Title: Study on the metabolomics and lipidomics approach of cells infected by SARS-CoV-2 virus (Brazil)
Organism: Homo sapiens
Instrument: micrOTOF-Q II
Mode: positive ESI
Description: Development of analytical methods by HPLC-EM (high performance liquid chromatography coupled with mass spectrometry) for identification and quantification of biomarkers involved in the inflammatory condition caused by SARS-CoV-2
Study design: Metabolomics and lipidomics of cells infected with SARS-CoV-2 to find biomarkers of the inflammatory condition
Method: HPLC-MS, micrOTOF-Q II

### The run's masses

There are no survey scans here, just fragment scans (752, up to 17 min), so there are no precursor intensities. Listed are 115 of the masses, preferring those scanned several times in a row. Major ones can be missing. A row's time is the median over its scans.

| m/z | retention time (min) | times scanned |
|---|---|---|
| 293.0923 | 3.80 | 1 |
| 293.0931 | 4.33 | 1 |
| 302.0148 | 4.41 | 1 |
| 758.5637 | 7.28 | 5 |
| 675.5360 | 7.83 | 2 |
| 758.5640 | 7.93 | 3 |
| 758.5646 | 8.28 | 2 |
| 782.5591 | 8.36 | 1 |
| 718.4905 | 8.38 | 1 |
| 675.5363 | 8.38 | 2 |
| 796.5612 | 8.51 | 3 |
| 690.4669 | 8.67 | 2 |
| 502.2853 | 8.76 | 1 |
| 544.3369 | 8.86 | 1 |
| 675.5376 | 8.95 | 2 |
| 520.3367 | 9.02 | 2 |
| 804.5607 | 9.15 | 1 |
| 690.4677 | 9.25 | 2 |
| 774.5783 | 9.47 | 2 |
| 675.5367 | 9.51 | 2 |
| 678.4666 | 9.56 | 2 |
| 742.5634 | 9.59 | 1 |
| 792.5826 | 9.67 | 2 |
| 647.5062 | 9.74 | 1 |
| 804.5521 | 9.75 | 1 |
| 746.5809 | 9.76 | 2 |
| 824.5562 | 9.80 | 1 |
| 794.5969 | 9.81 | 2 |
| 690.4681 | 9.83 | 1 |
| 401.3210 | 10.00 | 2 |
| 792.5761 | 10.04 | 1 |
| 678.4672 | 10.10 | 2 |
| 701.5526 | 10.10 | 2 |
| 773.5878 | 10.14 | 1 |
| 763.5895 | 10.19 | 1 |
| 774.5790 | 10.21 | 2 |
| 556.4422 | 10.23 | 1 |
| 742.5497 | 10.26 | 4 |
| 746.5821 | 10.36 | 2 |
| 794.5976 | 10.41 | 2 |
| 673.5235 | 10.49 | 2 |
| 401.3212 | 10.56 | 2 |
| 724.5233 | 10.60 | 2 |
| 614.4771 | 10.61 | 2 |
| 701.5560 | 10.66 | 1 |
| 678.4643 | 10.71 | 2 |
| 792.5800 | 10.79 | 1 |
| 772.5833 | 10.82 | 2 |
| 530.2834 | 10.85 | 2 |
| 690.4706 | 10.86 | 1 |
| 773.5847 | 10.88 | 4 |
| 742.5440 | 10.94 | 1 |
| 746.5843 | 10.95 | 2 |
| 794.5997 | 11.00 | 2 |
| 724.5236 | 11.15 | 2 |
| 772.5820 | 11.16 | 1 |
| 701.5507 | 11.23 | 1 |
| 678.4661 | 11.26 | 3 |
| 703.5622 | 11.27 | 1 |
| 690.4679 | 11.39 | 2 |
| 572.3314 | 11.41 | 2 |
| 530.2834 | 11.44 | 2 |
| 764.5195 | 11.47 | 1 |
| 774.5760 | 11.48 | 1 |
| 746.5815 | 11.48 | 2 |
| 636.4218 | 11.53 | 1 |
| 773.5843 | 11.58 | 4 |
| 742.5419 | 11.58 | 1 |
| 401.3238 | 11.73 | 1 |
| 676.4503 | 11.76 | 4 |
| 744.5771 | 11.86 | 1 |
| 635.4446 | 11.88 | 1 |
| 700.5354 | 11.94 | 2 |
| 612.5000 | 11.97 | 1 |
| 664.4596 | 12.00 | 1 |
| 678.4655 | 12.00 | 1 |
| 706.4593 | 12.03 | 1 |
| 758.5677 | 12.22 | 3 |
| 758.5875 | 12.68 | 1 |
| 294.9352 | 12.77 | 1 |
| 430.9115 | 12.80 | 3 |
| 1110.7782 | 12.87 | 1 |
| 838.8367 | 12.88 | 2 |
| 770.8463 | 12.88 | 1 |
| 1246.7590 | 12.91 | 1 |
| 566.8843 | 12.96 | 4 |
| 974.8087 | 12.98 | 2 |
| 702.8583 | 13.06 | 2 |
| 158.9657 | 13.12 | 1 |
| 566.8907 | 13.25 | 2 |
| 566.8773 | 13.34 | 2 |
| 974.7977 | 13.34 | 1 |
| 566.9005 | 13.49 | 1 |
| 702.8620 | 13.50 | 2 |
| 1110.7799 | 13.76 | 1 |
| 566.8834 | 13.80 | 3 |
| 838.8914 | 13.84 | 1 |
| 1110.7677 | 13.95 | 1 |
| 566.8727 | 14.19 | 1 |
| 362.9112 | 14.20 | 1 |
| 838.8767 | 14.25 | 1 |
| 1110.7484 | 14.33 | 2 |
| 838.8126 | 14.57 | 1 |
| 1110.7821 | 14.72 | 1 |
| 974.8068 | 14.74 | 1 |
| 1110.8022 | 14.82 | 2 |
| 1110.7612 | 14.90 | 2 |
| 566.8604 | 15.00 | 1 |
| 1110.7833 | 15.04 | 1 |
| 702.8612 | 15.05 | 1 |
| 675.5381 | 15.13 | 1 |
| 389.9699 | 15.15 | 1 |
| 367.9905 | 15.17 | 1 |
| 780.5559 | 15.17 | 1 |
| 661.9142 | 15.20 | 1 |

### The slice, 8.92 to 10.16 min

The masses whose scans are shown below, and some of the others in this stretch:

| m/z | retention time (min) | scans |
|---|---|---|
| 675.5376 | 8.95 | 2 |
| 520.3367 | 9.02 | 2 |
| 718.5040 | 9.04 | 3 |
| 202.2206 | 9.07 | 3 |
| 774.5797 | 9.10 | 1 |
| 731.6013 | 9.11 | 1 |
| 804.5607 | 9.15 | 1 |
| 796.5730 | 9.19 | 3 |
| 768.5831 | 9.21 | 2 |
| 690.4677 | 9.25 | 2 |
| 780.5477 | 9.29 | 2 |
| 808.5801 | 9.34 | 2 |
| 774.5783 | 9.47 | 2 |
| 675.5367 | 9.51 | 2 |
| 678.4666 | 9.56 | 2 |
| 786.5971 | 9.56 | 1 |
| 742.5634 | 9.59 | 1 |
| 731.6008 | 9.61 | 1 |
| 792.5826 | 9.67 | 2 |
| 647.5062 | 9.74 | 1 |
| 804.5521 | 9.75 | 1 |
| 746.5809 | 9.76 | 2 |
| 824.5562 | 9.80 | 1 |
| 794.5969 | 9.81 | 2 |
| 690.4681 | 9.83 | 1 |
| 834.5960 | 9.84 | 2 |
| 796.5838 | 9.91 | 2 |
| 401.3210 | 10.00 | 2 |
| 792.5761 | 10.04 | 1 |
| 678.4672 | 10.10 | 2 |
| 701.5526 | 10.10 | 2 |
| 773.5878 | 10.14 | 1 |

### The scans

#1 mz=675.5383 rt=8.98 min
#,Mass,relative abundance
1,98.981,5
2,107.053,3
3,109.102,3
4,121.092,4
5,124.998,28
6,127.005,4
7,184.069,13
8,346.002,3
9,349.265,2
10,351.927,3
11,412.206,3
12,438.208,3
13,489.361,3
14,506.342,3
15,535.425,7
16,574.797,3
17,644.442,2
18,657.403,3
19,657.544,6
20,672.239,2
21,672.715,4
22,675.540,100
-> Likely formula C37H75N2O6P ([M+H]+, ion C37H76N2O6P+).

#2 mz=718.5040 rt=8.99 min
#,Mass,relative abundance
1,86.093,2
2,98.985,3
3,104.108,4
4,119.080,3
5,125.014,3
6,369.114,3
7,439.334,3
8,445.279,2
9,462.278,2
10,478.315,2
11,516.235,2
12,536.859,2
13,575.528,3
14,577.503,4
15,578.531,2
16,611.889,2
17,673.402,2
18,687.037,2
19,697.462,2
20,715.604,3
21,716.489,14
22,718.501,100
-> Small ions: 119.080 C4H11N2O2+, 104.108 C5H14NO+. Commonly read as 104.108 (choline), though other structures fit.

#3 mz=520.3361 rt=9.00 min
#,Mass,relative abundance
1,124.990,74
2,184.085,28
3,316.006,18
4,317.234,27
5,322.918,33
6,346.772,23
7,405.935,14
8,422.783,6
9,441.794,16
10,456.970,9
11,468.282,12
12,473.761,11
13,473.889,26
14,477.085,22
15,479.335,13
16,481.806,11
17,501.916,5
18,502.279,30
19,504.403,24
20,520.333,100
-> Ion formula probably C26H51NO7P+. A better scan would help confirm this. Much of the strong signal is not assigned to this ion.

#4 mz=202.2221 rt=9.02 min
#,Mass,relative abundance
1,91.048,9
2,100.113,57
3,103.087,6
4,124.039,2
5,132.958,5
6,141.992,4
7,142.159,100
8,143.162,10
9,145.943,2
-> Unassigned.

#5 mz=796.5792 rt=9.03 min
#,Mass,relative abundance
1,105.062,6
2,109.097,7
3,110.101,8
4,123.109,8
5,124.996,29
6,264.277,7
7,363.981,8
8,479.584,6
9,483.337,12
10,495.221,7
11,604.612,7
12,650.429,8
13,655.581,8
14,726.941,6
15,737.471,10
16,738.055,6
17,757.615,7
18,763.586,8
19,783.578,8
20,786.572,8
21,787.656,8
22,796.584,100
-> Ion formula probably C45H83NO8P+.

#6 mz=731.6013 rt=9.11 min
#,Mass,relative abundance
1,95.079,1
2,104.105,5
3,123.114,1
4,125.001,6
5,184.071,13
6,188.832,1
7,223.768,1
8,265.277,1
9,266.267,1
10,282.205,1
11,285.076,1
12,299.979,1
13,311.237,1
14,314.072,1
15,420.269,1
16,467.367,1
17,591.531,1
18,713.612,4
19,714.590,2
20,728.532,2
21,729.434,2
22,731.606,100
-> [M+H]+ of SM 36:1;O2, C41H83N2O6P (rule-based lipid annotation).
Fragment ions:
  731.606: precursor
  311.237: C22H31O+
  282.205: C16H28NO3+

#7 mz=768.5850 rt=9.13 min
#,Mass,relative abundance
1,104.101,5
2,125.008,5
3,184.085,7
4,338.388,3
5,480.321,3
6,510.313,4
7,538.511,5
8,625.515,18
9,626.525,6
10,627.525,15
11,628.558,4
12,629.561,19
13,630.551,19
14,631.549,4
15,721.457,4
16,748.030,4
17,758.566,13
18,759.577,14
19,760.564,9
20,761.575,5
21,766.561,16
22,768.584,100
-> A weak lead: PC O-36:4, C44H83NO7P, [M]+.

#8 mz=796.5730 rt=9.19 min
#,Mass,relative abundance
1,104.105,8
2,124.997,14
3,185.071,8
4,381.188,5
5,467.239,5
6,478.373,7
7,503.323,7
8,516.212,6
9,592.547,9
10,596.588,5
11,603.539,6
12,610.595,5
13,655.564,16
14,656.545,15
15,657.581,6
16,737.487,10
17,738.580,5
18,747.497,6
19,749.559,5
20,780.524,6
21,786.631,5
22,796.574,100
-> Ion formula probably C45H83NO8P+. A better scan would help confirm this.

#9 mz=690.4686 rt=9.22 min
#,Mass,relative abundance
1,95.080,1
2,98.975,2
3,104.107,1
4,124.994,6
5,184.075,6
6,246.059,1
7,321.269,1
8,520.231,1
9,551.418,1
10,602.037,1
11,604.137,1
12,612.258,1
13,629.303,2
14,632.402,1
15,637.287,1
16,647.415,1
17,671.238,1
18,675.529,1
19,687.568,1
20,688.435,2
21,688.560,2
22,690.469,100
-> Ion formula probably C36H69NO9P+. A better scan would help confirm this.

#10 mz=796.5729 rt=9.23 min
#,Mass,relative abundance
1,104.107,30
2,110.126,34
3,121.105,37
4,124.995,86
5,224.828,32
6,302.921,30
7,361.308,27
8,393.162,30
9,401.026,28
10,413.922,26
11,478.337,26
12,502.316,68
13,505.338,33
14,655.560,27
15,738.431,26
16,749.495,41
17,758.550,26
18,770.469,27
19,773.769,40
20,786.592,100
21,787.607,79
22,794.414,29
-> Mass differences fit C2H8NO4P to 655.560. Small ions: 104.107 C5H14NO+. Commonly read as 104.107 (choline), though other structures fit.

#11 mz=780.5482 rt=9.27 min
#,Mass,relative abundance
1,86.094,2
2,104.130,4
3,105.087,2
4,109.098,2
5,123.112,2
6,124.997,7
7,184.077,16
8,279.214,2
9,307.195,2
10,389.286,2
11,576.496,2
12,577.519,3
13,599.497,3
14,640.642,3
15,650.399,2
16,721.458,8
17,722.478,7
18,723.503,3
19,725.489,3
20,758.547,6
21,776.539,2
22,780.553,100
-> Ion formula probably C44H79NO8P+. A better scan would help confirm this.

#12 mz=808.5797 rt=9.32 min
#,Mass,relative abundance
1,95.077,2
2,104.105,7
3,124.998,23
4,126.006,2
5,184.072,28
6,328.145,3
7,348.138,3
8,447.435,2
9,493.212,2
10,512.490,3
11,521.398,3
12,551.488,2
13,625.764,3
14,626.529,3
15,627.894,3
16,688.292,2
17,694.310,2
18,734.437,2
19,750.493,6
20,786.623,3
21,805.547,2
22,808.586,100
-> [M+H]+ of PC 38:5, C46H82NO8P (rule-based lipid annotation). Only the total of carbons and double bonds is known.
Fragment ions:
  808.586: precursor
  184.072: C5H15NO4P+
  124.998: C2H6O4P+
  104.105: C5H14NO+

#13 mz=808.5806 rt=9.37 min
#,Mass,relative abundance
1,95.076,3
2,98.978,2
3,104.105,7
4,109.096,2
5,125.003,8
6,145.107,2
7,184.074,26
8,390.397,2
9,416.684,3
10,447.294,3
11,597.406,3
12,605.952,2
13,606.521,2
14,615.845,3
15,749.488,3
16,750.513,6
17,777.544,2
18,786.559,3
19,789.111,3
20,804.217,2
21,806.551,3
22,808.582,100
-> Likely formula C46H82NO8P ([M+H]+, ion C46H83NO8P+).
Fragment ions:
  808.582: precursor
  777.544: C45H78O8P+ loss of CH5N
  750.513: C43H75O8P+•
  104.105: C5H14NO+

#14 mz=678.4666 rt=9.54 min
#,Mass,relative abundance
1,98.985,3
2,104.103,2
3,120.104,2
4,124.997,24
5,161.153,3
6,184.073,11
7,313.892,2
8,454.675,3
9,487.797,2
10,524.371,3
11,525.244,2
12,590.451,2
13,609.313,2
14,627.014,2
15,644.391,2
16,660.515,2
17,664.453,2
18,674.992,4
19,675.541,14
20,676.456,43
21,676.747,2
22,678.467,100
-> Ion formula probably C35H69NO9P+.

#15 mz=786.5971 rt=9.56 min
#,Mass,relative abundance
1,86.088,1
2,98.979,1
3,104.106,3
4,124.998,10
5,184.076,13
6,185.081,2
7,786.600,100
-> Composition C44H85NO8P+; not identified further.
Fragment ions:
  786.600: precursor
  184.076: C12H10NO+
  124.998: C2H6O4P+
  104.106: C5H14NO+

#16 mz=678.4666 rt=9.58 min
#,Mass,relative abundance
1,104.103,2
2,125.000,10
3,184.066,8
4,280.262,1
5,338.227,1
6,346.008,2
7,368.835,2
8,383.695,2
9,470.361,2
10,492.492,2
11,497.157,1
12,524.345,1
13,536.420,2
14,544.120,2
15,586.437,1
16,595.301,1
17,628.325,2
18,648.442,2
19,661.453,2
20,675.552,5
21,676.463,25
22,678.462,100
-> Ion formula probably C35H69NO9P+.

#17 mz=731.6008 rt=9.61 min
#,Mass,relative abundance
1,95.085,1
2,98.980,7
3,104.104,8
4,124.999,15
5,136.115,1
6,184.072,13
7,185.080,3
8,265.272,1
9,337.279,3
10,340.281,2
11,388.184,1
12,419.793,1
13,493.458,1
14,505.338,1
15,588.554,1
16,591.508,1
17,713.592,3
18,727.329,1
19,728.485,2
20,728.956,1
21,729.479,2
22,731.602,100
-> sphingomyelin; SM 36:1;O2; C41H83N2O6P; [M+H]+.
Fragment ions:
  731.602: precursor
  713.592: C41H82N2O5P+ loss of H2O
  591.508: C34H72O5P+ loss of C7H12N2O
  505.338: C25H50N2O6P+
  493.458: C32H61O3+
  340.281: C20H38NO3+
  184.072: C5H15NO4P+
  124.999: C2H6O4P+
  95.085: C7H11+

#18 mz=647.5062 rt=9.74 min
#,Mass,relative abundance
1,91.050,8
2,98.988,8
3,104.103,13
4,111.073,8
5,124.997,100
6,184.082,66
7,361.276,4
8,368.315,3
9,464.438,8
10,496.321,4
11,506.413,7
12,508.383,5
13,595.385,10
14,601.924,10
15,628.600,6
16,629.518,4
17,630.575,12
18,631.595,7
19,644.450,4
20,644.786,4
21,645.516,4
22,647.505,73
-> Likely formula C35H71N2O6P ([M+H]+, ion C35H72N2O6P+).
Fragment ions:
  647.505: precursor
  184.082: C8H12N2O3+•
  124.997: C4HN2O3+
  91.050: C2H7N2O2+

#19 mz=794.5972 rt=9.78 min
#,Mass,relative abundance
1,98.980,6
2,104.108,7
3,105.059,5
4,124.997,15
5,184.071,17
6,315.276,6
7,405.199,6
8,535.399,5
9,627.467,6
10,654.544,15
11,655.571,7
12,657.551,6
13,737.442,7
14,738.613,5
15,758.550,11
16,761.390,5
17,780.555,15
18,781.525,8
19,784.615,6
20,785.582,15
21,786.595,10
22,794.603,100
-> [M+H]+ of PC O-38:5, C46H84NO7P (rule-based lipid annotation).
Fragment ions:
  794.603: precursor
  738.613: C44H85NO5P+ loss of C2O2
  627.467: C36H68O6P+ loss of C10H17NO
  405.199: C19H34O7P+
  184.071: C5H15NO4P+

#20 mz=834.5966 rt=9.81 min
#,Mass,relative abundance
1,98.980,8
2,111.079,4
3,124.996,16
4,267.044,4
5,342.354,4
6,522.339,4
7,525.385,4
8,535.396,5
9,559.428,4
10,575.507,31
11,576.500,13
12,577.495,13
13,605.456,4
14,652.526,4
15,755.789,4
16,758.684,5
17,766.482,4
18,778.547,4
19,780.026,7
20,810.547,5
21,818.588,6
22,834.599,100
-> Ion formula probably C48H85NO8P+. A better scan would help confirm this.

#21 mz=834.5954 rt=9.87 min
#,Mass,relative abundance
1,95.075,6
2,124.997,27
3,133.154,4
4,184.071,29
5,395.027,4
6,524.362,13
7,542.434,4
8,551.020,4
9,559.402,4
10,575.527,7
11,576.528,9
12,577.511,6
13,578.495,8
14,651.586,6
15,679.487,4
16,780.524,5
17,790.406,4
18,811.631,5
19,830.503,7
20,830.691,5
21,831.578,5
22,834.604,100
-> [M+H]+ of PC 40:6, C48H84NO8P (rule-based lipid annotation). Sum composition; the individual chains are not resolved.
Fragment ions:
  834.604: precursor
  679.487: C39H70NO6P+•
  651.586: C41H79O5+ loss of C7H6NO3P
  542.434: C31H61NO4P+
  524.362: C30H53O5P+•
  184.071: C5H15NO4P+

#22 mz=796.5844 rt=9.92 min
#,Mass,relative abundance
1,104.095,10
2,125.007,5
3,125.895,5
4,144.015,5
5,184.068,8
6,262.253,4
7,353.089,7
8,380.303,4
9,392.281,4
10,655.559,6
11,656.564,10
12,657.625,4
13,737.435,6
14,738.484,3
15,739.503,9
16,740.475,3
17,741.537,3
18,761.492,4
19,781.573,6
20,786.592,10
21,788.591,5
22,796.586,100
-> Ion formula probably C45H83NO8P+. A better scan would help confirm this.

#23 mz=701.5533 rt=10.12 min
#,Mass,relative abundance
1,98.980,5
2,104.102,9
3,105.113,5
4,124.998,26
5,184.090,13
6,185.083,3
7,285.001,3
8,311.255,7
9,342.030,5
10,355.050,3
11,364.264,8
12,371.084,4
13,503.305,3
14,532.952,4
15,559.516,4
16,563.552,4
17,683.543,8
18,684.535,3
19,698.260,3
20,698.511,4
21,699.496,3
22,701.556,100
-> Ion formula probably C39H78N2O6P+.

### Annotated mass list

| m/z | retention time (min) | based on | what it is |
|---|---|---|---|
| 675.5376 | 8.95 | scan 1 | probably C37H75N2O6P [M+H]+ |
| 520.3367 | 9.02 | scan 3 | tentatively C26H51NO7P+ (the spectrum may be mixed) |
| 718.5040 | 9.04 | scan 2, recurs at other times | not assigned (perhaps background, or a peak's tail) |
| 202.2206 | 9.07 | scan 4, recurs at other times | not assigned (perhaps background, or a peak's tail) |
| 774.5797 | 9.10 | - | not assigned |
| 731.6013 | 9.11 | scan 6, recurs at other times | SM 36:1;O2, C41H83N2O6P [M+H]+ (perhaps background, or a peak's tail) |
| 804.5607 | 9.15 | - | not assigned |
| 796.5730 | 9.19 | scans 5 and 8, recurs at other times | tentatively C45H83NO8P+ (perhaps background, or a peak's tail) |
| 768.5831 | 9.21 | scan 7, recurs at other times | tentatively PC O-36:4, C44H83NO7P [M]+ (perhaps background, or a peak's tail) |
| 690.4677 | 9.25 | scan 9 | tentatively C36H69NO9P+ |
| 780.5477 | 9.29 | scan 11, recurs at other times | tentatively C44H79NO8P+ (perhaps background, or a peak's tail) |
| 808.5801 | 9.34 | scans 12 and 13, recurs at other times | PC 38:5, C46H82NO8P [M+H]+ (perhaps background, or a peak's tail) |
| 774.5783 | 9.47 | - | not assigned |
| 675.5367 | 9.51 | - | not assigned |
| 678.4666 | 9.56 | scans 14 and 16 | tentatively C35H69NO9P+ |
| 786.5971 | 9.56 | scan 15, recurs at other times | C44H85NO8P+ (perhaps background, or a peak's tail) |
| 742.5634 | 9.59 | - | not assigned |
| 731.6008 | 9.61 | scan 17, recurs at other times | SM 36:1;O2, C41H83N2O6P [M+H]+ (perhaps background, or a peak's tail) |
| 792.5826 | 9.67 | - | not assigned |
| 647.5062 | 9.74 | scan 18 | probably C35H71N2O6P [M+H]+ |
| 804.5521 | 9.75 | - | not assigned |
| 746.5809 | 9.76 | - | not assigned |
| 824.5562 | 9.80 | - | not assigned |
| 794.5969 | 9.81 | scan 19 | PC O-38:5, C46H84NO7P [M+H]+ |
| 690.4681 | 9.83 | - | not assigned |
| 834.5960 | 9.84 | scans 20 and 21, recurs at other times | PC 40:6, C48H84NO8P [M+H]+ (perhaps background, or a peak's tail) |
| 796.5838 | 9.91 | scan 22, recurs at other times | tentatively C45H83NO8P+ (perhaps background, or a peak's tail) |
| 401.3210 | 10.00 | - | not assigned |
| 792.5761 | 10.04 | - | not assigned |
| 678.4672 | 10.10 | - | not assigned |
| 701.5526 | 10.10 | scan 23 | tentatively C39H78N2O6P+ |
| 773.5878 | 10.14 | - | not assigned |